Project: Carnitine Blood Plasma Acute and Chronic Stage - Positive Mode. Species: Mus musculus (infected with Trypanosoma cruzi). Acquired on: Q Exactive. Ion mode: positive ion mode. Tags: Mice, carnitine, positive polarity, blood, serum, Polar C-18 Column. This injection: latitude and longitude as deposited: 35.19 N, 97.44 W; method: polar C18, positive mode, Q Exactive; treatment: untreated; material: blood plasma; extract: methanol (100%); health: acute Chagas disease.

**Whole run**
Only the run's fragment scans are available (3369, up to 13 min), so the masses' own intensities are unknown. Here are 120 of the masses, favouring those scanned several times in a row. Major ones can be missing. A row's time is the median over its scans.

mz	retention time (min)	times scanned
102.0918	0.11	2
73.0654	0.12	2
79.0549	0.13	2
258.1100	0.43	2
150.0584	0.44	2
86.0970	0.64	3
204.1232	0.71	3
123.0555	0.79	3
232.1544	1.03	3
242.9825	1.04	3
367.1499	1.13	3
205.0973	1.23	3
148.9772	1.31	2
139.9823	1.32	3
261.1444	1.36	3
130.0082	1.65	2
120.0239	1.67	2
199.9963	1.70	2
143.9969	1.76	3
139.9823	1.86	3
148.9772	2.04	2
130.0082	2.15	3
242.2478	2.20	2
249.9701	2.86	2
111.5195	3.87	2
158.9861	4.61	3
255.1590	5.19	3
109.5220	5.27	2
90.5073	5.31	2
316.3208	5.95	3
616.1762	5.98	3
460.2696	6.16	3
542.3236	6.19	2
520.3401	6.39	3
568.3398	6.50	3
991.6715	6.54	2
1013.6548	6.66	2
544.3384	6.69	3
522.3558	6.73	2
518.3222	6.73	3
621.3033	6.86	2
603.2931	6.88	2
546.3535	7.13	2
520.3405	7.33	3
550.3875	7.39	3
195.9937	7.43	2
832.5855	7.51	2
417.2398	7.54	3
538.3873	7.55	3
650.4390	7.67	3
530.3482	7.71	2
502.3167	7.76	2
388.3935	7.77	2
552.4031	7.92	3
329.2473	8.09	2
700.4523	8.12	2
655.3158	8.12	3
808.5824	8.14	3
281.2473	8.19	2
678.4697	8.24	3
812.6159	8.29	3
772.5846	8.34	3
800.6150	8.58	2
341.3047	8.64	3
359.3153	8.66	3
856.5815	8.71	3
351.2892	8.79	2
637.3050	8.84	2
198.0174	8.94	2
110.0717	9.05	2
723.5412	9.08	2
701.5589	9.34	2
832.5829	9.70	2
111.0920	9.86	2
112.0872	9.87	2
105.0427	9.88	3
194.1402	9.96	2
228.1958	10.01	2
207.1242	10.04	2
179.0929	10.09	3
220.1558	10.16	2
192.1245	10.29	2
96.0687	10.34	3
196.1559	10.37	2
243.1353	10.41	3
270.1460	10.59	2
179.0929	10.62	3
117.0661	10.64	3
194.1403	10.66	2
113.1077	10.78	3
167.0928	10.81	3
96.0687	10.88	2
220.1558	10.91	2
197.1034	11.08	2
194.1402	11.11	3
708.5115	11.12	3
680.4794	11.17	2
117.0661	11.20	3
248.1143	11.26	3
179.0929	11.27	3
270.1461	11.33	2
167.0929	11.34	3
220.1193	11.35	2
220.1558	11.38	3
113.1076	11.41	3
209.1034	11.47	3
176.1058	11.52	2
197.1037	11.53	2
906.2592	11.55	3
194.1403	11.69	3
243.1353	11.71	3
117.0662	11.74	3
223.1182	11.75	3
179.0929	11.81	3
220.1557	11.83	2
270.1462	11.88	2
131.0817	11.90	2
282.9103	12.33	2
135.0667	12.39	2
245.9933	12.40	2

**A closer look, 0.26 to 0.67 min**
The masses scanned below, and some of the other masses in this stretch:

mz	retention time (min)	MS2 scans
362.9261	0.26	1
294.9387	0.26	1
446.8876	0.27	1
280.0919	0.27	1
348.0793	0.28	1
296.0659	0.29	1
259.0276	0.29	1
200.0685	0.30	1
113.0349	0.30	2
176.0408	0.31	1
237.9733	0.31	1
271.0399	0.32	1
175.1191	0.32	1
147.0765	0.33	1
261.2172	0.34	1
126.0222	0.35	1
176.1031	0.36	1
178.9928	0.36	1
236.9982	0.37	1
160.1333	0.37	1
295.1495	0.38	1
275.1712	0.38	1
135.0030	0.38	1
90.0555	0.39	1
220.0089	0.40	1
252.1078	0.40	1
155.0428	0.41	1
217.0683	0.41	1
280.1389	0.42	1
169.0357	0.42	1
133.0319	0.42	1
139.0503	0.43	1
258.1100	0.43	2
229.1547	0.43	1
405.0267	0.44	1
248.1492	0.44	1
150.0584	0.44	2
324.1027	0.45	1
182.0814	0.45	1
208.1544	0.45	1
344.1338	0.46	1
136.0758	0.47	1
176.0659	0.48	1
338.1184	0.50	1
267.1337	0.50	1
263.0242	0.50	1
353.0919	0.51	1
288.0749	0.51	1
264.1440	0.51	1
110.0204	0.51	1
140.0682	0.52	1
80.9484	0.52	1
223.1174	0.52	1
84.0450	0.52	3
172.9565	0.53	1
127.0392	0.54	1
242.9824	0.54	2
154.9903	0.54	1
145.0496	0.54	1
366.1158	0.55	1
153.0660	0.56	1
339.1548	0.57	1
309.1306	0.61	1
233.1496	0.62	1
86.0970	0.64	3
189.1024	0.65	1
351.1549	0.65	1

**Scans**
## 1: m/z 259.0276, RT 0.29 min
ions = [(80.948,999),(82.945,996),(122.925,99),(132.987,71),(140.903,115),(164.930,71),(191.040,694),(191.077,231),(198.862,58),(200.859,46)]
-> Reads as inorganic or metal-containing ion. Confidence 0.65.

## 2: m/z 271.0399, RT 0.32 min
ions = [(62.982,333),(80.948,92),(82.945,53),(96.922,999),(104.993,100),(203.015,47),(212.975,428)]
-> Reads as inorganic or metal-containing ion. Confidence 0.80.

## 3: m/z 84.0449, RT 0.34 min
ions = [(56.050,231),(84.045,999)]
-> C4H6NO+; most likely C4H5NO as [M+H]+. No structure assigned. Confidence 0.80.
Peak formulas, by exact mass:
- 84.045 C4H6NO+ (precursor)
- 56.050 C3H6N+ loss of CO

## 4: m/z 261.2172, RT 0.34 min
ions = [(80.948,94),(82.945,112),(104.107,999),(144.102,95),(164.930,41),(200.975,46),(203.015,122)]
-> Low-mass fragments fit 104.107 C5H14NO+. Candidate ion formulas, none certain: C13H29N2O3+ 0.31.

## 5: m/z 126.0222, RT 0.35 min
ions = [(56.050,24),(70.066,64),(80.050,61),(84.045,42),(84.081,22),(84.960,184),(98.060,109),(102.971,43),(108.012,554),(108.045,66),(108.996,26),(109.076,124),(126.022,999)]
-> C2H7NO3S, seen as [M+H]+; assigned to Taurine, NCCS(=O)(=O)O.

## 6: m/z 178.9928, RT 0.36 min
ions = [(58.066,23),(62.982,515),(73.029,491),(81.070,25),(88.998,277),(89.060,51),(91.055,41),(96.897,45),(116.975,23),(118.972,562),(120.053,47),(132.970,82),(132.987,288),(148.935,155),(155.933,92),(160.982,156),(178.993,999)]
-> Precursor loses H2O to 160.982, CH2O2 to 132.987, C2H4O2 to 118.972.

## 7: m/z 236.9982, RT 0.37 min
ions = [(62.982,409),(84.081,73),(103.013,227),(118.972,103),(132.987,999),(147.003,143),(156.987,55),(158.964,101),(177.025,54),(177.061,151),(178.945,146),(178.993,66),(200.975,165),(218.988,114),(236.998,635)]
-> Reads as inorganic or metal-containing ion. A better scan would help confirm this. Confidence 0.78.

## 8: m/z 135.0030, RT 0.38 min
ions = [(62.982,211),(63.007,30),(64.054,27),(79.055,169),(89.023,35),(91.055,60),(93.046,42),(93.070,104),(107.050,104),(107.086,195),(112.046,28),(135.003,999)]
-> Unknown.

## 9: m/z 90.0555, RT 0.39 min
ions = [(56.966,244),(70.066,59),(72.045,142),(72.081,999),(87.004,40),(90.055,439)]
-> The ion is C3H8NO2+. Some main peaks are unassigned, so the spectrum may be mixed.

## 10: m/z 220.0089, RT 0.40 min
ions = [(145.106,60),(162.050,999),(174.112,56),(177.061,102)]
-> Probably not a sample metabolite as such: iron adduct ion, FeC6H14NO2S+. A better scan would help confirm this. Confidence 0.85.

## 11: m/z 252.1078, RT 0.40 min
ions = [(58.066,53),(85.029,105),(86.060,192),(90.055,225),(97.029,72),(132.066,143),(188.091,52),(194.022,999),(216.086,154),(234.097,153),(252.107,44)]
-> C9H18NO7+; most likely C9H17NO7 as [M+H]+. No structure assigned. Some main peaks are unassigned, so the spectrum may be mixed.

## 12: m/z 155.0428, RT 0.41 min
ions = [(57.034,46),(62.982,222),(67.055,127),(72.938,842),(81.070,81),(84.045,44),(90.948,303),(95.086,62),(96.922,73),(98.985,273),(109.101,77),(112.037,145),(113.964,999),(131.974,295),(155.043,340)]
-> Tentative composition C4H8N2NaO3+. Some main peaks are unassigned, so the spectrum may be mixed.

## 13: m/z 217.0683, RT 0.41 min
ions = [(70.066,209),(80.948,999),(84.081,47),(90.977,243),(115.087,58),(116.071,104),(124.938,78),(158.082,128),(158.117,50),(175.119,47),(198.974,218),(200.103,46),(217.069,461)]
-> Reads as inorganic or metal-containing ion. A better scan would help confirm this. Confidence 0.78.

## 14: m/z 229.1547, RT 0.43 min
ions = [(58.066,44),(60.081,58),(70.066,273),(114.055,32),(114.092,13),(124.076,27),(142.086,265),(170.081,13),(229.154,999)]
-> Likely Tmap, CC(C(=O)N1CCCC1C(=O)[O-])[N+](C)(C)C (C11H21N2O3, [M]+). Confidence 0.70. Class: Carboxylic acids and derivatives.
Peak formulas, by exact mass:
- 229.154 C11H21N2O3+ (precursor)
- 170.081 C8H12NO3+ loss of C3H9N
- 142.086 C7H12NO2+ loss of C4H9NO
- 124.076 C7H10NO+
- 114.092 C6H12NO+
- 114.055 C5H8NO2+
- 70.066 C4H8N+ pyrrolinium (proline/pyrrolidine immonium)
- 60.081 C3H10N+ protonated trimethylamine
- 58.066 C3H8N+
Chance of each structure for C11H20N2O3 [M]+:
- Tmap, CC(C(=O)N1CCCC1C(=O)[O-])[N+](C)(C)C (70%)
- other (30%)

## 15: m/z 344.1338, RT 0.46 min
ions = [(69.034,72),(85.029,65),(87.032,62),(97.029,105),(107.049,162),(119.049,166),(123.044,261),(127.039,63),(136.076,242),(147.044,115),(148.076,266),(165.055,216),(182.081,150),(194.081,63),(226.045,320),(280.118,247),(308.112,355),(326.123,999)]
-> Likely N-Fructosyl tyrosine, O=C(O)C(Cc1ccc(O)cc1)NCC1(O)OC(CO)C(O)C1O or a close isomer (C15H21NO8, [M+H]+). Confidence 0.80. Class: Carboxylic acids and derivatives.
Peak formulas, by exact mass:
- 326.123 C15H20NO7+ loss of H2O
- 308.112 C15H18NO6+ loss of 2 H2O
- 280.118 C14H18NO5+ loss of CH2O2 + H2O
- 194.081 C10H12NO3+
- 182.081 C9H12NO3+
- 165.055 C9H9O3+
- 148.076 C9H10NO+
- 147.044 C9H7O2+
- 136.076 C8H10NO+
- 127.039 C6H7O3+
- 123.044 C7H7O2+
- 119.049 C8H7O+
- 107.049 C7H7O+
- 97.029 C5H5O2+
- 85.029 C4H5O2+
- 69.034 C4H5O+
Chance of each structure for C15H21NO8 [M+H]+:
- N-Fructosyl tyrosine, O=C(O)C(Cc1ccc(O)cc1)NCC1(O)OC(CO)C(O)C1O (24%)
- N-(1-deoxy-fructopyranos-1-yl)-tyrosine betaine, O=C(O)C(Cc1ccc(O)cc1)NCC1(O)OCC(O)C(O)C1O (17%)
- O=C(O)C(Cc1ccc(O)cc1)NCC(=O)C(O)C(O)C(O)CO (3%)
- other (56%)

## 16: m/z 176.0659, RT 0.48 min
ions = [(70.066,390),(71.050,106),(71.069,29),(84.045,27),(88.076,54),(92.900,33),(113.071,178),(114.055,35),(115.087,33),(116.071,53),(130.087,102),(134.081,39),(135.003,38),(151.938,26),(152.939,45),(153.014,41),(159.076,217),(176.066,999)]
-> Low-mass fragments fit 113.071 C5H9N2O+.

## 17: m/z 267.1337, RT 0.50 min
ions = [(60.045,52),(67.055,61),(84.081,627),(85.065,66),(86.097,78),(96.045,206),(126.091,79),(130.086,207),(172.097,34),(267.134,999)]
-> C13H19N2O4+; most likely C13H18N2O4 as [M+H]+. No structure assigned. Confidence 0.73. Class: Carboxylic acids and derivatives.
Peak formulas, by exact mass:
- 267.134 C13H19N2O4+ (precursor)
- 172.097 C8H14NO3+ loss of C5H5NO
- 130.086 C6H12NO2+
- 126.091 C7H12NO+
- 96.045 C5H6NO+
- 86.097 C5H12N+
- 85.065 C5H9O+
- 84.081 C5H10N+
- 67.055 C5H7+
- 60.045 C2H6NO+
Chance of each structure for C13H18N2O4 [M+H]+:
- CC(=O)NC(CCCCn1ccc(=O)cc1)C(=O)O (in silico) (12%)
- CC(=O)NC(CCCC[n+]1cccc(O)c1)C(=O)[O-] (in silico) (3%)
- other (85%)

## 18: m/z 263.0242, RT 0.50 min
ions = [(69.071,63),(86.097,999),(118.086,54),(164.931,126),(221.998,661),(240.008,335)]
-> Low-mass fragments fit 69.071 C5H9+.

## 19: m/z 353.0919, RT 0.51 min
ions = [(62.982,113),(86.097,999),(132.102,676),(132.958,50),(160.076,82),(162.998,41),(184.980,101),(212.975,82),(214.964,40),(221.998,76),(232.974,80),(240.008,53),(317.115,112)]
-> Precursor loses HCl to 317.115. Low-mass fragments fit 86.097 C5H12N+.

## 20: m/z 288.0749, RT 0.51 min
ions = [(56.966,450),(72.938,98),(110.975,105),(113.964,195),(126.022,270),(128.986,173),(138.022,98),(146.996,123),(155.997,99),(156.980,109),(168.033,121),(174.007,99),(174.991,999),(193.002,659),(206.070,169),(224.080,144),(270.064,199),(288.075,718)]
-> C8H18NO8S+; most likely C8H17NO8S as [M+H]+. No structure assigned. A better scan would help confirm this. Confidence 0.70.
Peak formulas, by exact mass:
- 288.075 C8H18NO8S+ (precursor)
- 270.064 C8H16NO7S+ loss of H2O
- 174.991 C2H7O7S+
- 174.007 C2H8NO6S+
- 168.033 C4H10NO4S+
- 156.980 C2H5O6S+
- 155.997 C2H6NO5S+
- 138.022 C3H8NO3S+
- 128.986 CH5O5S+
- 126.022 C2H8NO3S+
- 113.964 C3NO2S+
- 110.975 CH3O4S+
Chance of each structure for C8H17NO8S [M+H]+:
- O=CC(NCCS(=O)(=O)O)C(O)C(O)C(O)CO (in silico) (11%)
- O=C(CNCCS(=O)(=O)O)C(O)C(O)C(O)CO (3%)
- other (86%)

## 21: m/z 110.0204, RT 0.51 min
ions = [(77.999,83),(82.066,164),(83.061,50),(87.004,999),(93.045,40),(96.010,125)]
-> Reads as inorganic or metal-containing ion. A better scan would help confirm this. Confidence 0.90.

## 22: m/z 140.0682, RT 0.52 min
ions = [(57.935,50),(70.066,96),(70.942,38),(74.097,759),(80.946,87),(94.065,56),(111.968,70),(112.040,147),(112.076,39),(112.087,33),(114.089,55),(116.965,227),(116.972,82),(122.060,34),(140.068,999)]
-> Reads as inorganic or metal-containing ion. A better scan would help confirm this. Confidence 0.78.

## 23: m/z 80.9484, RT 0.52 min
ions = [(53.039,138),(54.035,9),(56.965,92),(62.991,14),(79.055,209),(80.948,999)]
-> Unassigned.

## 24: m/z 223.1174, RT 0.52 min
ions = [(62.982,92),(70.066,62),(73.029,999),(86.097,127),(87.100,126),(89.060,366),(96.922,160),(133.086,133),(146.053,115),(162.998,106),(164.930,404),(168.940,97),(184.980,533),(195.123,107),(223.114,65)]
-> Precursor loses CO to 195.123. Low-mass fragments fit 89.060 C4H9O2+, 86.097 C5H12N+, 73.029 C3H5O2+, 70.066 C4H8N+.

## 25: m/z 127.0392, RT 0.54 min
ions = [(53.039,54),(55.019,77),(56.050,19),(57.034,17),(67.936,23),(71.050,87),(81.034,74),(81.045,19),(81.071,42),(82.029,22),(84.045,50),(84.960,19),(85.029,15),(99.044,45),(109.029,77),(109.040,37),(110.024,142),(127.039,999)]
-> The ion is C6H7O3+. Confidence 0.99. Class: Pyrans.
Peak formulas, by exact mass:
- 127.039 C6H7O3+ (precursor)
- 109.029 C6H5O2+ loss of H2O
- 99.044 C5H7O2+ loss of CO
- 85.029 C4H5O2+ loss of C2H2O
- 81.034 C5H5O+ loss of CH2O2
- 71.050 C4H7O+ loss of C2O2
- 57.034 C3H5O+ loss of C3H2O2
- 55.019 C3H3O+ loss of C3H4O2
- 53.039 C4H5+ loss of C2H2O3

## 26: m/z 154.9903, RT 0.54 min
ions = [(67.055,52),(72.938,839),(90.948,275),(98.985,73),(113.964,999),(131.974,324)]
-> Reads as inorganic or metal-containing ion. Confidence 0.80.

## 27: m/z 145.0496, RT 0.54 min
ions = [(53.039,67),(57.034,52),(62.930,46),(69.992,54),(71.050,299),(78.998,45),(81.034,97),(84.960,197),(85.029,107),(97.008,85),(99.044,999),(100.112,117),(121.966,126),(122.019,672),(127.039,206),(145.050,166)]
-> Tentative composition C6H9O4+. Confidence 0.88.
Peak formulas, by exact mass:
- 145.050 C6H9O4+ (precursor)
- 127.039 C6H7O3+ loss of H2O
- 99.044 C5H7O2+ loss of CH2O2
- 85.029 C4H5O2+ loss of C2H4O2
- 81.034 C5H5O+ loss of CH2O2 + H2O
- 71.050 C4H7O+ loss of C2H2O3
- 57.034 C3H5O+ loss of C3H4O3
- 53.039 C4H5+ loss of C2H4O4

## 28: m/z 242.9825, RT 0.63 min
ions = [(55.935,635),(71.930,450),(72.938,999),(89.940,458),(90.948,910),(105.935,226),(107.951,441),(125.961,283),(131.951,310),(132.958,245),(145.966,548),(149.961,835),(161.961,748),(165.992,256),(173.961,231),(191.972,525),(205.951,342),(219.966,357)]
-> Reads as inorganic or metal-containing ion. Confidence 0.80.

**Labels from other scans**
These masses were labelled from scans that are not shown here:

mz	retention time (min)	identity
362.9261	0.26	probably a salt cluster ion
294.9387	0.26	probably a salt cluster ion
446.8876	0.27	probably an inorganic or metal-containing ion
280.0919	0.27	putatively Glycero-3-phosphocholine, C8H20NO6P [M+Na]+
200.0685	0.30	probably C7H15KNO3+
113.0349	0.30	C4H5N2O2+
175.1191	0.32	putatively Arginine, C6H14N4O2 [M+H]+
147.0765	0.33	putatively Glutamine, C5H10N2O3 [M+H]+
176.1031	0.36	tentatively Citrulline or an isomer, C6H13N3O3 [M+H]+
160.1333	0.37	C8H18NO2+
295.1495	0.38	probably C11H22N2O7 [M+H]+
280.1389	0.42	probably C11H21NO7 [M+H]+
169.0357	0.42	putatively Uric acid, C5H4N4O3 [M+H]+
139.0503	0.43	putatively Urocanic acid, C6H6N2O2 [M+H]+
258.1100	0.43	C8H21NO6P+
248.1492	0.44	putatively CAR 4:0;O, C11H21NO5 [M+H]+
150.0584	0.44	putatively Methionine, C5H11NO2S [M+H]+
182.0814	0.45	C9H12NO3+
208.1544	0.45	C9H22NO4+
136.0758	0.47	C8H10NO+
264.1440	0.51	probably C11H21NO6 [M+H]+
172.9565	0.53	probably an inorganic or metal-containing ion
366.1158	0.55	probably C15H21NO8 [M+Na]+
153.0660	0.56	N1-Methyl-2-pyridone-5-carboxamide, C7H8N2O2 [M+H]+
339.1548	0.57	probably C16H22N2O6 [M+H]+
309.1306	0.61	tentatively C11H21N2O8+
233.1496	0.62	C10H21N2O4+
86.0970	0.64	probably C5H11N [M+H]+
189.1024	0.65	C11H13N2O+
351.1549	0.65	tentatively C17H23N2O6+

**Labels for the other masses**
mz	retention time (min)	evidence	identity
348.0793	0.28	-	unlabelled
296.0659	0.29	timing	probably [M+K]+ of the molecule that gives 280.0919 (putatively Glycero-3-phosphocholine)
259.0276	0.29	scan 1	probably an inorganic or metal-containing ion
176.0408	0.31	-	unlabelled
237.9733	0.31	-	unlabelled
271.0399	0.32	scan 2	probably an inorganic or metal-containing ion
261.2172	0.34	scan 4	unlabelled
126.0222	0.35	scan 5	likely Taurine, C2H7NO3S [M+H]+
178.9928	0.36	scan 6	unlabelled
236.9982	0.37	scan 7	probably an inorganic or metal-containing ion
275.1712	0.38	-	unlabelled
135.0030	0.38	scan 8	unlabelled
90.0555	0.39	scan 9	probably C3H8NO2+ (the spectrum may be mixed)
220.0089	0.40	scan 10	probably an iron adduct ion
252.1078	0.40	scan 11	probably C9H17NO7 [M+H]+ (the spectrum may be mixed)
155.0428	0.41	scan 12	tentatively C4H8N2NaO3+ (the spectrum may be mixed)
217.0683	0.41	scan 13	probably an inorganic or metal-containing ion
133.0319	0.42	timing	probably [M+H-NH3]+ of the molecule that gives 150.0584 (putatively Methionine)
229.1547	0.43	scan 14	likely Tmap, C11H21N2O3 [M]+
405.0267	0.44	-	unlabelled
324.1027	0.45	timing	probably [M+2Na-H]+ of the molecule that gives 280.1389 (C11H21NO7)
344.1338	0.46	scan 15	likely N-Fructosyl tyrosine or an isomer, C15H21NO8 [M+H]+
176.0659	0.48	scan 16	unlabelled
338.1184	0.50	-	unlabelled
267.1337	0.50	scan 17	probably C13H18N2O4 [M+H]+
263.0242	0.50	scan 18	unlabelled
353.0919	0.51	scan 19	unlabelled
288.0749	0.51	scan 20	probably C8H17NO8S [M+H]+
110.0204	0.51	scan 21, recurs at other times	probably an inorganic or metal-containing ion (perhaps background, or a peak's tail)
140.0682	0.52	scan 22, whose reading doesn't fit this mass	unlabelled
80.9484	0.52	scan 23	unlabelled
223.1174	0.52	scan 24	unlabelled
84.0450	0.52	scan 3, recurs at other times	probably C4H5NO [M+H]+ (perhaps background, or a peak's tail)
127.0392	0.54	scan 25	C6H7O3+
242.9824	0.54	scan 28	probably an inorganic or metal-containing ion
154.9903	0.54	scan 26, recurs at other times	probably an inorganic or metal-containing ion (perhaps background, or a peak's tail)
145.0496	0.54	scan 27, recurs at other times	tentatively C6H9O4+ (perhaps background, or a peak's tail)

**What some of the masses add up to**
- At 0.27 min, 2 masses probably come from one molecule, putatively Glycero-3-phosphocholine (C8H20NO6P): 280.0919 [M+Na]+ and 296.0659 [M+K]+.
- At 0.42 min, 2 masses probably come from one molecule, C11H21NO7: 280.1389 [M+H]+ and 324.1027 [M+2Na-H]+.
- At 0.44 min, 2 masses probably come from one molecule, putatively Methionine (C5H11NO2S): 150.0584 [M+H]+ and 133.0319 [M+H-NH3]+.